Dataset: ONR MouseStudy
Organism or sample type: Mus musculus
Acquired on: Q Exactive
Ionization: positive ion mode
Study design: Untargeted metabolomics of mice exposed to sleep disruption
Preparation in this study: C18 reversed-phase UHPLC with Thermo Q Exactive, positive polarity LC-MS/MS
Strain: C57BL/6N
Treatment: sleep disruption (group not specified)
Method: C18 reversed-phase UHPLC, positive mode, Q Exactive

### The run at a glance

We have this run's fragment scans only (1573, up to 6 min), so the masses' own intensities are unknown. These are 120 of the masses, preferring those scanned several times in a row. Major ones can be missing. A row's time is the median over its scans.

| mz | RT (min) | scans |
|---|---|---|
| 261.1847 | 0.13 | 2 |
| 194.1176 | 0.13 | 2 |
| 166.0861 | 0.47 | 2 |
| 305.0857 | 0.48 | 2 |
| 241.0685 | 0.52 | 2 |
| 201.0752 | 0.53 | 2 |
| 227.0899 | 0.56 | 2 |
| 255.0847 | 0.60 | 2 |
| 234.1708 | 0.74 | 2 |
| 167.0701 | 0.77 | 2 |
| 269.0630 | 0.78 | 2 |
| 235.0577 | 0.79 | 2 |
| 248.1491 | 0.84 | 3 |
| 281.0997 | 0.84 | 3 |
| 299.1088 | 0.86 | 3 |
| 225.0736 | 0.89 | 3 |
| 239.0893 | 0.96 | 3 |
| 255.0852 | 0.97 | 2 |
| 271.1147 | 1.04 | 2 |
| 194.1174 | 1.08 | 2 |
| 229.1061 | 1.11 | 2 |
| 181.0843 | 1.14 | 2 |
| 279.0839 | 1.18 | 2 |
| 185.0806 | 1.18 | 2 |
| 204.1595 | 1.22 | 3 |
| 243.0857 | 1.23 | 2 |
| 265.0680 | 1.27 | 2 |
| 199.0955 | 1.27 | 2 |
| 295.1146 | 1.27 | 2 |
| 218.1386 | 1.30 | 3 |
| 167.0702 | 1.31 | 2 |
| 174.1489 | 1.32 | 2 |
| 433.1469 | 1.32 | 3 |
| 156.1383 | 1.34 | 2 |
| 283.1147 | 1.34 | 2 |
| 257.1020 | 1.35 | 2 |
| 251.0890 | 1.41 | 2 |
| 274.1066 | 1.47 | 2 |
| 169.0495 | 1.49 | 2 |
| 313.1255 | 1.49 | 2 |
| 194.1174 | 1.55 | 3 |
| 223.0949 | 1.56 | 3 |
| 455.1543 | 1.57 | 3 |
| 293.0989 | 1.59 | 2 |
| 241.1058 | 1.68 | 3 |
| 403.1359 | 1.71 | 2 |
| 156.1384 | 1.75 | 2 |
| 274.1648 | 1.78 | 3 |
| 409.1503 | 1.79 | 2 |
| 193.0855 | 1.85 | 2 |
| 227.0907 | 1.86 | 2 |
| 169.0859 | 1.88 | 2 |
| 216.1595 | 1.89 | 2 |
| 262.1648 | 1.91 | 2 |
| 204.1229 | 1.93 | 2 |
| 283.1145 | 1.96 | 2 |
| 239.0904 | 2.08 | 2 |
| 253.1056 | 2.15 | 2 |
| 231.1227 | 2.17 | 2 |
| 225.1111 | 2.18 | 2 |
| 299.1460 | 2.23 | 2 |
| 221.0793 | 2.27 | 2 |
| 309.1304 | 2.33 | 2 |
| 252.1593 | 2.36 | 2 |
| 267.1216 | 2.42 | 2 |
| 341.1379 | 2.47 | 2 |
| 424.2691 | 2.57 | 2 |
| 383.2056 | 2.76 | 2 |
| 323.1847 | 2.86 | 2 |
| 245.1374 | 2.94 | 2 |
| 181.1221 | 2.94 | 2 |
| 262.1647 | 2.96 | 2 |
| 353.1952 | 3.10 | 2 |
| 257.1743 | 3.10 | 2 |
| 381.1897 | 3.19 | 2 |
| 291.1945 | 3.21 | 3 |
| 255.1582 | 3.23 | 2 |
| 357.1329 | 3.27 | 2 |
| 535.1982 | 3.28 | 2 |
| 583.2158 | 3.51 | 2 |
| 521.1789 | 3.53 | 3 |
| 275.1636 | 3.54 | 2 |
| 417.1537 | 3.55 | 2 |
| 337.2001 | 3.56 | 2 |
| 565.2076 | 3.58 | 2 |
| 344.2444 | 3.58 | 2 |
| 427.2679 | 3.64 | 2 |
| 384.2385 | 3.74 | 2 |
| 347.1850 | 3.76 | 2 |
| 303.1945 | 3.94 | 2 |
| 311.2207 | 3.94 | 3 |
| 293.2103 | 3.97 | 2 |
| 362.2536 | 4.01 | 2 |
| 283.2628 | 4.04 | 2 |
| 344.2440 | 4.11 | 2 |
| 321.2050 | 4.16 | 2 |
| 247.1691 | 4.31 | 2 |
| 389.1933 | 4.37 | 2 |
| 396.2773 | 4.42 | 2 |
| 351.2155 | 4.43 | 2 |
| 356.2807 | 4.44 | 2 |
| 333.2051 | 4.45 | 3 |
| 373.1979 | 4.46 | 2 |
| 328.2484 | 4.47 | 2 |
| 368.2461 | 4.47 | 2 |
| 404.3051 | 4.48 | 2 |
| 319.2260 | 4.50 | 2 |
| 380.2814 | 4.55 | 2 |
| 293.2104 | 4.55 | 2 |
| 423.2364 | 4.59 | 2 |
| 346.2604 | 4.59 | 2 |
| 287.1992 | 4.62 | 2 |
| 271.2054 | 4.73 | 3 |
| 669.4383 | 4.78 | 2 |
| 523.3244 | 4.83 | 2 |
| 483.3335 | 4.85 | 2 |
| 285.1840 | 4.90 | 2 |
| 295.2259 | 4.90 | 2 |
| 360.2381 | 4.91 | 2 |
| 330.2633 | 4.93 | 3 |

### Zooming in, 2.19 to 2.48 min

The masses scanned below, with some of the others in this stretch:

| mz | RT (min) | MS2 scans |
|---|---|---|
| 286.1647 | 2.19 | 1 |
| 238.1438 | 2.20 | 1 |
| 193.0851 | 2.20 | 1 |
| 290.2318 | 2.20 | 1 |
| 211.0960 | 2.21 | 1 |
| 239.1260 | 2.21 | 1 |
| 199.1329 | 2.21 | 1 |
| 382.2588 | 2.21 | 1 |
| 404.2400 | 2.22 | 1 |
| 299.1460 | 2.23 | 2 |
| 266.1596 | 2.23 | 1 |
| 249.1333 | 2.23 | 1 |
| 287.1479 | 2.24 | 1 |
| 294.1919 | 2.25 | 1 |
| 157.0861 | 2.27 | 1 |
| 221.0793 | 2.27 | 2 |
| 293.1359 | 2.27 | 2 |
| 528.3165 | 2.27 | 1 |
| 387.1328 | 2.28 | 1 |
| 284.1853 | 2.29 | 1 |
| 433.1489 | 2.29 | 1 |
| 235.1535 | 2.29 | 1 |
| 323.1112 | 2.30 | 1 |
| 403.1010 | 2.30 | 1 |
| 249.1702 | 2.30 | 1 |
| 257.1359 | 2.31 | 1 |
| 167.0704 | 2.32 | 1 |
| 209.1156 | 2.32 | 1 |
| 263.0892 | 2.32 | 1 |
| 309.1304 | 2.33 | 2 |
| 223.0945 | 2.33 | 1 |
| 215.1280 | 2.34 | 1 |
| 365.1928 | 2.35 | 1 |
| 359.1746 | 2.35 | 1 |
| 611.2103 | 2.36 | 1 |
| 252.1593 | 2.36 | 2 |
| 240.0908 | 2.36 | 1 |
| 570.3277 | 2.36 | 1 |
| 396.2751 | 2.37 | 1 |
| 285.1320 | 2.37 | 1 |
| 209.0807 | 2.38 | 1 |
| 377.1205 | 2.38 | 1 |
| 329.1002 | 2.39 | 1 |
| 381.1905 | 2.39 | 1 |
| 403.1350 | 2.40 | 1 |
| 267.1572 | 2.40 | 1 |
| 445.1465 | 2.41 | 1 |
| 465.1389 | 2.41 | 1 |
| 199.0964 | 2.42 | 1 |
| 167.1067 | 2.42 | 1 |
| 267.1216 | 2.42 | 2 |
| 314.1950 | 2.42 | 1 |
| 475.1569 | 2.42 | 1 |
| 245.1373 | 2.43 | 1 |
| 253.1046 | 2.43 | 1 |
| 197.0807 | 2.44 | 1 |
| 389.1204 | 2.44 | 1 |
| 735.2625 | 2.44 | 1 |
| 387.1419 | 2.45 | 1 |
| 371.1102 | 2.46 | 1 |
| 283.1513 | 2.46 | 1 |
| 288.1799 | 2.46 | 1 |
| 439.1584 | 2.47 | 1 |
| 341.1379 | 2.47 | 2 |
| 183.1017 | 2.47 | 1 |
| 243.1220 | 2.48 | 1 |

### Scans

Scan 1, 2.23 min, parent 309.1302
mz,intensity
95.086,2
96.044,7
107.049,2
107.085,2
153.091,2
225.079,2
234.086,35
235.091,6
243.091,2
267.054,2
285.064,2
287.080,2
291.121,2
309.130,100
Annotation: Tentative composition C14H22NaO6+.
Peaks:
95.086 = C7H11+
107.049 = C7H7O+
107.085 = C8H11+
153.091 = C9H13O2+
291.121 = C14H20NaO5+ (loss of H2O)
309.130 = C14H22NaO6+ (precursor)

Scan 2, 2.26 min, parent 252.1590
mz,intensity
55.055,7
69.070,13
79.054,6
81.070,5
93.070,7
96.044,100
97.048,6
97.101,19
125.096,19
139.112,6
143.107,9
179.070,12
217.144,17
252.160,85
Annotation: Likely formula C14H21NO3 ([M+H]+, ion C14H22NO3+).
Peaks:
55.055 = C4H7+
69.070 = C5H9+
79.054 = C6H7+
81.070 = C6H9+
93.070 = C7H9+
96.044 = C5H6NO+
97.101 = C7H13+
125.096 = C8H13O+
139.112 = C9H15O+
143.107 = C8H15O2+
179.070 = C10H11O3+ (loss of C4H11N)
252.160 = C14H22NO3+ (precursor)

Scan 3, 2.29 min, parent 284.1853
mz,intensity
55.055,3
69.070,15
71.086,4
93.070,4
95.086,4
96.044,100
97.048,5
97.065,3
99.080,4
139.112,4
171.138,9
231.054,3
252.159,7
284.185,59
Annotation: Tentative composition C15H26NO4+.
Peaks:
69.070 = C5H9+
95.086 = C7H11+
96.044 = C5H6NO+
99.080 = C6H11O+
171.138 = C10H19O2+
252.159 = C14H22NO3+ (loss of CH4O)
284.185 = C15H26NO4+ (precursor)

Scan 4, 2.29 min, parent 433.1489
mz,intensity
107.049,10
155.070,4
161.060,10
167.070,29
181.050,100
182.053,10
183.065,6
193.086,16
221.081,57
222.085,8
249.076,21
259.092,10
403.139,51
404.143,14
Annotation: Likely formula C22H24O9 ([M+H]+, ion C22H25O9+).
Possible structures for C22H24O9 [M+H]+ (probability):
C=C(C(=O)c1cc(OC)c(O)c(OC)c1)C(CO)C(=O)c1cc(OC)c(O)c(OC)c1 0.18
COc1cc(C2OC(=O)C3C(c4cc(OC)c(O)c(OC)c4)OCC23)cc(OC)c1O (in silico) 0.09
other 0.73
Peaks:
107.049 = C7H7O+
155.070 = C8H11O3+
161.060 = C10H9O2+
167.070 = C9H11O3+
181.050 = C9H9O4+
183.065 = C9H11O4+
193.086 = C11H13O3+
221.081 = C12H13O4+
249.076 = C13H13O5+
403.139 = C21H23O8+ (loss of CH2O)

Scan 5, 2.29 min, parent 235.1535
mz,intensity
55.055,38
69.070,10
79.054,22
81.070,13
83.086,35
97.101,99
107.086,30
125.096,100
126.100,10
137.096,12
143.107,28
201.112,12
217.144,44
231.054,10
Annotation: A weak lead: MG 8:0;O, C11H22O5, [M+H]+.
Peaks:
55.055 = C4H7+
69.070 = C5H9+
79.054 = C6H7+
81.070 = C6H9+
83.086 = C6H11+
97.101 = C7H13+
107.086 = C8H11+
125.096 = C8H13O+
137.096 = C9H13O+
143.107 = C8H15O2+ (loss of C3H8O3)
201.112 = C10H17O4+
217.144 = C11H21O4+ (loss of H2O)

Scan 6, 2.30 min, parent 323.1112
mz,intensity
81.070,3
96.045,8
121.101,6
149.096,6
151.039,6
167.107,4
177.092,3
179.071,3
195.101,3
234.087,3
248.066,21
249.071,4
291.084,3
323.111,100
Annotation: Tentative composition C14H20NaO7+. A better scan would help confirm this.
Peaks:
81.070 = C6H9+
149.096 = C10H13O+
151.039 = C8H7O3+
167.107 = C10H15O2+
177.092 = C11H13O2+
179.071 = C10H11O3+
195.101 = C11H15O3+
291.084 = C13H16NaO6+ (loss of CH4O)
323.111 = C14H20NaO7+ (precursor)

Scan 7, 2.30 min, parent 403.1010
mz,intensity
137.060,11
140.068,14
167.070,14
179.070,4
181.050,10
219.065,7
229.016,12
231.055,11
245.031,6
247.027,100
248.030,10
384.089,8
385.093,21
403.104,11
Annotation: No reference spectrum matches. Candidate ion formulas, none certain: C14H20N4O8P+ 0.09. Mass differences fit H2O to 385.093.

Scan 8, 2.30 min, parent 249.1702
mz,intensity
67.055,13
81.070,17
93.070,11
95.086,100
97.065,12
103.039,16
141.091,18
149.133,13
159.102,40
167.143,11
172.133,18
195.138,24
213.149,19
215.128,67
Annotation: Tentative composition C12H25O5+. This ion alone may not settle the call.
Peaks:
67.055 = C5H7+
81.070 = C6H9+
93.070 = C7H9+
95.086 = C7H11+
97.065 = C6H9O+
103.039 = C4H7O3+
149.133 = C11H17+
159.102 = C8H15O3+ (loss of C4H10O2)
167.143 = C11H19O+
195.138 = C12H19O2+ (loss of 3 H2O)
213.149 = C12H21O3+ (loss of 2 H2O)
215.128 = C11H19O4+

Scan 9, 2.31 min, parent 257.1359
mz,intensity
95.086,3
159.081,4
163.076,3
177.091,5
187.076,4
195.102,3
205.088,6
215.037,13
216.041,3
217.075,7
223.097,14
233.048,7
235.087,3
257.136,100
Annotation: Comes out with scan 5, and together they fit one molecule, C11H22O5, as [M+H]+ there and [M+Na]+ here. The ion is then C11H22NaO5+.

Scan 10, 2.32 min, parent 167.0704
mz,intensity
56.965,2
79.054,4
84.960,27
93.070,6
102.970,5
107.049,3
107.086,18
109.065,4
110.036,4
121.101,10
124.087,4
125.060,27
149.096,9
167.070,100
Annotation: Likely formula C9H10O3 ([M+H]+, ion C9H11O3+).
Possible structures for C9H10O3 [M+H]+ (probability):
3-phenyllactic acid, O=C(O)C(O)Cc1ccccc1 0.06
3-[5-(hydroxymethyl)furan-2-yl]-2-methylprop-2-enal, CC(C=O)=Cc1ccc(CO)o1 0.04
other 0.90
Peaks:
79.054 = C6H7+ (loss of C3H4O3)
93.070 = C7H9+ (loss of C2H2O3)
107.049 = C7H7O+ (loss of C2H4O2)
109.065 = C7H9O+ (loss of C2H2O2)
125.060 = C7H9O2+ (loss of C2H2O)
167.070 = C9H11O3+ (precursor)

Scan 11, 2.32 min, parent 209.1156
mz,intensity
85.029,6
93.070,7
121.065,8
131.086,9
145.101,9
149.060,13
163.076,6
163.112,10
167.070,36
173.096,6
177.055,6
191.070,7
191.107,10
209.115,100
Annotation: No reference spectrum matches. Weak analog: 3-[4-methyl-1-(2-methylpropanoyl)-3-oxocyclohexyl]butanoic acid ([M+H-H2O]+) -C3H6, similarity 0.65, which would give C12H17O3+. Candidate ion formulas, none certain: C12H17O3+ 0.81. If C12H17O3+: peaks explained: 191.107 C12H15O2+, 173.096 C12H13O+, 167.070 C9H11O3+, 163.112 C11H15O+, 163.076 C10H11O2+, 149.060 C9H9O2+, 145.101 C11H13+, 131.086 C10H11+, 121.065 C8H9O+, 93.070 C7H9+, 85.029 C4H5O2+. Mass differences fit H2O to 191.107.

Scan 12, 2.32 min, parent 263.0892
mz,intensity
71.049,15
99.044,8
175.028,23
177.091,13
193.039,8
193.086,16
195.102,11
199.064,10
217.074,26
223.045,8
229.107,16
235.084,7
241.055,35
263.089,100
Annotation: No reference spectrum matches. No confident formula.

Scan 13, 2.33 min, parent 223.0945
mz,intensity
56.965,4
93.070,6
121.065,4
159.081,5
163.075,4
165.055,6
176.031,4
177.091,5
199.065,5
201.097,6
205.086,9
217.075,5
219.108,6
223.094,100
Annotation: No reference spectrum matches. No confident formula. Low-mass fragments fit 93.070 C7H9+.

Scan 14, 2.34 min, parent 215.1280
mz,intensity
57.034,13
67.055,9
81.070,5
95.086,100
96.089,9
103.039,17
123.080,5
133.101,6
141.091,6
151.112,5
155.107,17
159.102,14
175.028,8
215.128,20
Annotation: Likely formula C11H18O4 ([M+H]+, ion C11H19O4+).
Peaks:
57.034 = C3H5O+
67.055 = C5H7+
81.070 = C6H9+
95.086 = C7H11+
103.039 = C4H7O3+
123.080 = C8H11O+ (loss of C3H8O3)
141.091 = C8H13O2+ (loss of C3H6O2)
151.112 = C10H15O+ (loss of CH2O2 + H2O)
155.107 = C9H15O2+ (loss of C2H4O2)
159.102 = C8H15O3+ (loss of C3H4O)
215.128 = C11H19O4+ (precursor)

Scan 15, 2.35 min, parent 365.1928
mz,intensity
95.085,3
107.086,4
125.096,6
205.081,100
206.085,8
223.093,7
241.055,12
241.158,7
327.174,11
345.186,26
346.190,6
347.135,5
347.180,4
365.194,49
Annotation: Tentative composition C20H29O6+. A better scan would help confirm this. Some main peaks are unassigned, so the spectrum may be mixed.

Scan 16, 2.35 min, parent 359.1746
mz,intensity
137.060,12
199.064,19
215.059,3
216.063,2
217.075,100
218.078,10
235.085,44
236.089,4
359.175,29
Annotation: Reads as metal adduct ion.

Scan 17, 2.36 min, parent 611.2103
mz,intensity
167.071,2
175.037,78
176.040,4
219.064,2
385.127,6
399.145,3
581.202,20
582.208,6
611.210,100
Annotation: Likely formula C30H36O12 ([M+Na]+, ion C30H36NaO12+).
Peaks:
175.037 = C8H8NaO3+
581.202 = C29H34NaO11+ (loss of CH2O)
611.210 = C30H36NaO12+ (precursor)

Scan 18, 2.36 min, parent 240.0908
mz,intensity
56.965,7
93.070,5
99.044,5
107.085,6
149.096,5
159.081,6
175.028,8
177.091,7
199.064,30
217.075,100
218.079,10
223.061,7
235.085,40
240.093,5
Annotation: Reads as metal adduct ion.

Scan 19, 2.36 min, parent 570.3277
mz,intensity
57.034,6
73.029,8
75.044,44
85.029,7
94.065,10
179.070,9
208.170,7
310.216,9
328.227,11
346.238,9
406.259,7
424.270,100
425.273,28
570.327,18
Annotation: Likely formula C29H47NO10 ([M+H]+, ion C29H48NO10+).
Peaks:
57.034 = C3H5O+
73.029 = C3H5O2+
75.044 = C3H7O2+
85.029 = C4H5O2+
94.065 = C6H8N+
179.070 = C10H11O3+
208.170 = C13H22NO+
310.216 = C21H28NO+
328.227 = C21H30NO2+
346.238 = C21H32NO3+
406.259 = C23H36NO5+
424.270 = C23H38NO6+
570.327 = C29H48NO10+ (precursor)

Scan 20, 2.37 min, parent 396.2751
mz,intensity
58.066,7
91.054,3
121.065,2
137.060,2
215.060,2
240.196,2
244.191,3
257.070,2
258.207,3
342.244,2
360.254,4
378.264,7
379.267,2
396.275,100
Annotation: Tentative composition C22H38NO5+.
Possible structures for C22H37NO5 [M+H]+ (probability):
Prostaglandin H2-ethanolamine, CCCCCC(O)C=CC1C2CC(OO2)C1CC=CCCCC(=O)NCCO 0.14
Prostaglandin D2 ethanolamide, CCCCCC(O)C=CC1C(=O)CC(O)C1CC=CCCCC(=O)NCCO 0.04
other 0.82
Peaks:
58.066 = C3H8N+
91.054 = C7H7+
121.065 = C8H9O+
137.060 = C8H9O2+
240.196 = C14H26NO2+
244.191 = C13H26NO3+
258.207 = C14H28NO3+
342.244 = C22H32NO2+ (loss of 3 H2O)
360.254 = C22H34NO3+ (loss of 2 H2O)
378.264 = C22H36NO4+ (loss of H2O)
396.275 = C22H38NO5+ (precursor)

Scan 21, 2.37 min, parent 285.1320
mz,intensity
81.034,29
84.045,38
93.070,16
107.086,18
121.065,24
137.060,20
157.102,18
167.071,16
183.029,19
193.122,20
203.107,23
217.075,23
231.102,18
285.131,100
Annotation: Tentative composition C14H21O6+.
Peaks:
81.034 = C5H5O+
93.070 = C7H9+
107.086 = C8H11+
121.065 = C8H9O+
137.060 = C8H9O2+
157.102 = C12H13+
167.071 = C9H11O3+
183.029 = C8H7O5+
193.122 = C12H17O2+ (loss of C2H4O4)
203.107 = C13H15O2+
231.102 = C14H15O3+ (loss of 3 H2O)
285.131 = C14H21O6+ (precursor)

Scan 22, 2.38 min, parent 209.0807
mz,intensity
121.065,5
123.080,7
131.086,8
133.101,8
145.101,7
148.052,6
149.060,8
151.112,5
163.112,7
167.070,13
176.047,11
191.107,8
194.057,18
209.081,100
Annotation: Ion formula C11H13O4+; adduct and structure open.
Peaks:
121.065 = C8H9O+ (loss of C3H4O3)
123.080 = C8H11O+ (loss of C3H2O3)
131.086 = C10H11+ (loss of CH2O4)
149.060 = C9H9O2+ (loss of C2H4O2)
167.070 = C9H11O3+ (loss of C2H2O)
209.081 = C11H13O4+ (precursor)

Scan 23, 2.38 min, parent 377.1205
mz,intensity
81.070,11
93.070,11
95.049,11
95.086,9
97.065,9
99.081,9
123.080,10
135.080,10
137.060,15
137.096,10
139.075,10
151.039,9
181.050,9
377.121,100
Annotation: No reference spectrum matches. No confident formula. Low-mass fragments fit 95.086 C7H11+, 93.070 C7H9+, 81.070 C6H9+.

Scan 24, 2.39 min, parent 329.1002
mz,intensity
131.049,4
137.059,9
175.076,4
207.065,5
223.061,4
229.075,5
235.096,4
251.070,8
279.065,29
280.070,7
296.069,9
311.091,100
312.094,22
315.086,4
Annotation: Likely formula C18H16O6 ([M+H]+, ion C18H17O6+).
Peaks:
137.059 = C8H9O2+
207.065 = C11H11O4+
251.070 = C16H11O3+ (loss of C2H6O3)
279.065 = C17H11O4+
311.091 = C18H15O5+ (loss of H2O)
315.086 = C17H15O6+ (loss of CH2)

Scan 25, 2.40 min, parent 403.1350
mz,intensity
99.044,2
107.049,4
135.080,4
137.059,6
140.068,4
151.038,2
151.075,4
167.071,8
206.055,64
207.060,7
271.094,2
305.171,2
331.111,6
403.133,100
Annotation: [M+Na]+ of C19H24O8; a weak lead is COc1cc(C(O)C(CO)Oc2c(OC)cc(CO)cc2OC)ccc1O or something close to it. Class: Dibenzylbutane lignans.
Possible structures for C19H24O8 [M+Na]+ (probability):
COc1cc(C(O)C(CO)Oc2c(OC)cc(CO)cc2OC)ccc1O 0.39
other 0.61
Peaks:
107.049 = C7H7O+
135.080 = C9H11O+
137.059 = C8H9O2+
151.075 = C9H11O2+
167.071 = C9H11O3+
403.133 = C19H24NaO8+ (precursor)

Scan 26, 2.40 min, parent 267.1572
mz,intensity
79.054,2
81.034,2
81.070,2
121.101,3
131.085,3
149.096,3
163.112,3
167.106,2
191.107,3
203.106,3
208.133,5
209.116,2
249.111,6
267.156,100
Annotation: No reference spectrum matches. No confident formula. Low-mass fragments fit 131.085 C10H11+, 81.070 C6H9+, 79.054 C6H7+.

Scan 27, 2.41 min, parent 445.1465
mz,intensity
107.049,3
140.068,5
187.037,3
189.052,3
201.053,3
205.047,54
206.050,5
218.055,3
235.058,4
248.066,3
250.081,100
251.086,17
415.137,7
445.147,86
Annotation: Likely formula C21H26O9 ([M+Na]+, ion C21H26NaO9+).
Possible structures for C21H26O9 [M+Na]+ (probability):
COc1cc(C(=O)C(CO)Oc2c(OC)cc(CC(O)CO)cc2OC)ccc1O (in silico) 0.11
COc1cc(C(=O)C(CO)Oc2c(OC)cc(C(O)CCO)cc2OC)ccc1O (in silico) 0.05
other 0.84
Peaks:
205.047 = C9H10NaO4+
415.137 = C20H24NaO8+ (loss of CH2O)
445.147 = C21H26NaO9+ (precursor)

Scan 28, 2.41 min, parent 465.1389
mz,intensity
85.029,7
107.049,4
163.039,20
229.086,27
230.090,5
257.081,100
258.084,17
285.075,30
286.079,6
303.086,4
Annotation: Level 3: related to the [M+H]+ ion of Hovetrichoside C, O=C1c2c(OC3OC(CO)C(O)C(O)C3O)cc(O)cc2OC1(O)Cc1ccc(O)cc1, with +CH2 (+14.0157 Da). Ion C22H25O11+, neutral C22H24O11. Probably one more CH2 (methylated form or homolog); the site is not known.
Peaks:
85.029 = C4H5O2+
107.049 = C7H7O+
163.039 = C9H7O3+
229.086 = C14H13O3+
257.081 = C15H13O4+
285.075 = C16H13O5+
303.086 = C16H15O6+

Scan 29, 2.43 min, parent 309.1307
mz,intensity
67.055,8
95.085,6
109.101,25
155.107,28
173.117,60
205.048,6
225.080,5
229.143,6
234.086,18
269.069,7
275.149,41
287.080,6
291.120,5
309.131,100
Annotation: Likely formula C14H22O6 ([M+Na]+, ion C14H22NaO6+).
Peaks:
67.055 = C5H7+
95.085 = C7H11+
109.101 = C8H13+
155.107 = C9H15O2+
173.117 = C9H17O3+
205.048 = C9H10NaO4+
291.120 = C14H20NaO5+ (loss of H2O)
309.131 = C14H22NaO6+ (precursor)

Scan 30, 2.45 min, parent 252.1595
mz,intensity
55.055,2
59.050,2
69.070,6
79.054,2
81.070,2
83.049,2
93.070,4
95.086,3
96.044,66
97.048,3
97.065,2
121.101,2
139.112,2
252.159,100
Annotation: Likely formula C14H21NO3 ([M+H]+, ion C14H22NO3+).
Peaks:
69.070 = C5H9+
93.070 = C7H9+
95.086 = C7H11+
96.044 = C5H6NO+
252.159 = C14H22NO3+ (precursor)

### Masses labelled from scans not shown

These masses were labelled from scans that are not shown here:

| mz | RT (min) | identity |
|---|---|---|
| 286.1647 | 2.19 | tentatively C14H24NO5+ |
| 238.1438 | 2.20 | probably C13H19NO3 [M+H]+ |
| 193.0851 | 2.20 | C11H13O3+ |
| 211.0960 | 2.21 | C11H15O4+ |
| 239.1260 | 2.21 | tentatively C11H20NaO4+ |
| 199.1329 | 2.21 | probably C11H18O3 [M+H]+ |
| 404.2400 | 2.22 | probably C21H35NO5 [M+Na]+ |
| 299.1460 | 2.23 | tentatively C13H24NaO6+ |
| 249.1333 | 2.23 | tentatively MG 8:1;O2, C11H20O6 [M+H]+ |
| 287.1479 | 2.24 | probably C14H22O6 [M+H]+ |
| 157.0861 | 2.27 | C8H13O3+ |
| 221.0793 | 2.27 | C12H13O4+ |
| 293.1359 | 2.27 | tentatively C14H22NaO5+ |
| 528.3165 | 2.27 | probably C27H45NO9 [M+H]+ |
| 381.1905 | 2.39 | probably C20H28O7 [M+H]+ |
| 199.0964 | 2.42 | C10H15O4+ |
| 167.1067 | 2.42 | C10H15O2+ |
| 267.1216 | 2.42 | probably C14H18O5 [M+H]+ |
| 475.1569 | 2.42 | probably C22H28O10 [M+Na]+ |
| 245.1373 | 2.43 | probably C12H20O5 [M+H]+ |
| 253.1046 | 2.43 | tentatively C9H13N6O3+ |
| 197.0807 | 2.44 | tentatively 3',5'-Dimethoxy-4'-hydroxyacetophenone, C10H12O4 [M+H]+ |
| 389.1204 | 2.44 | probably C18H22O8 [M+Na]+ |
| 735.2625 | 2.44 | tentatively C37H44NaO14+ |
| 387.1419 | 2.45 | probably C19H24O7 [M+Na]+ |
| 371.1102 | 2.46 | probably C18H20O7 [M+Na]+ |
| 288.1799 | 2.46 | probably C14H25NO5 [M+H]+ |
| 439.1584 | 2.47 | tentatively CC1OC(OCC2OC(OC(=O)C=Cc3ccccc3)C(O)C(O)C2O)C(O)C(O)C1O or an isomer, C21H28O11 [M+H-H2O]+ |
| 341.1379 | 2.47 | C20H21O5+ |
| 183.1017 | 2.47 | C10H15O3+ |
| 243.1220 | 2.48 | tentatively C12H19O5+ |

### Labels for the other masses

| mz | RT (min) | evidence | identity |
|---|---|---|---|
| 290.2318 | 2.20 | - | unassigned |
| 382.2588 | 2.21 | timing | probably [M+H]+ of the molecule that gives 404.2400 (C21H35NO5) |
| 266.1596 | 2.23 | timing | probably [M+NH4]+ of the molecule that gives 249.1333 (tentatively MG 8:1;O2) |
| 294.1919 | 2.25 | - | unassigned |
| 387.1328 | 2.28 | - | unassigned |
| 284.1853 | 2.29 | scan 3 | tentatively C15H26NO4+ |
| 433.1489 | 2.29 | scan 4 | probably C22H24O9 [M+H]+ |
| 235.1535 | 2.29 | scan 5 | tentatively MG 8:0;O, C11H22O5 [M+H]+ |
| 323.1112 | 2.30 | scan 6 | tentatively C14H20NaO7+ |
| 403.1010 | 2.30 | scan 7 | unassigned |
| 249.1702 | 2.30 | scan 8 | tentatively C12H25O5+ |
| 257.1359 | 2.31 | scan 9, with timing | probably [M+Na]+ of the molecule that gives 235.1535 (tentatively MG 8:0;O) |
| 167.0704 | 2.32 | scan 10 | probably C9H10O3 [M+H]+ |
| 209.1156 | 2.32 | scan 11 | unassigned |
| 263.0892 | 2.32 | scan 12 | unassigned |
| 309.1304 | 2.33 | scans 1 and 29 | probably C14H22O6 [M+Na]+ |
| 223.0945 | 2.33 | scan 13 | unassigned |
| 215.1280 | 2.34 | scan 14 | probably C11H18O4 [M+H]+ |
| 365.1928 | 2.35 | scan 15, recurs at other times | tentatively C20H29O6+ (the spectrum may be mixed) (perhaps background, or a peak's tail) |
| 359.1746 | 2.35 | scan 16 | probably a metal adduct ion |
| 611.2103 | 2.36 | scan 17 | probably C30H36O12 [M+Na]+ |
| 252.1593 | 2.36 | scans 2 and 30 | probably C14H21NO3 [M+H]+ |
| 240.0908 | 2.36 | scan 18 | probably a metal adduct ion |
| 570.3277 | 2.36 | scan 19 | probably C29H47NO10 [M+H]+ |
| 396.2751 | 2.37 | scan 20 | tentatively C22H38NO5+ |
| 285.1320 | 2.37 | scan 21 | tentatively C14H21O6+ |
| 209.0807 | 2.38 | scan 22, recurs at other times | C11H13O4+ (perhaps background, or a peak's tail) |
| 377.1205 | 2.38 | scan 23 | unassigned |
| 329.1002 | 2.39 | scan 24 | probably C18H16O6 [M+H]+ |
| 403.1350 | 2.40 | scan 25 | tentatively COc1cc(C(O)C(CO)Oc2c(OC)cc(CO)cc2OC)ccc1O or an isomer, C19H24O8 [M+Na]+ |
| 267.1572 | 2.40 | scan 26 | unassigned |
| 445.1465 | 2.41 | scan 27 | probably C21H26O9 [M+Na]+ |
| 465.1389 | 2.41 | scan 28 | probably C22H24O11 [M+H]+ |
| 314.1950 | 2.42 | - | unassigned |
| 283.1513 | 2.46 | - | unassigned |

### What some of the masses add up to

- At 2.22 min, 2 masses probably come from one molecule, C21H35NO5: 404.2400 [M+Na]+ and 382.2588 [M+H]+.
- At 2.23 min, 2 masses probably come from one molecule, tentatively MG 8:1;O2 (C11H20O6): 249.1333 [M+H]+ and 266.1596 [M+NH4]+.
- At 2.29 min, 2 masses probably come from one molecule, tentatively MG 8:0;O (C11H22O5): 235.1535 [M+H]+ and 257.1359 [M+Na]+.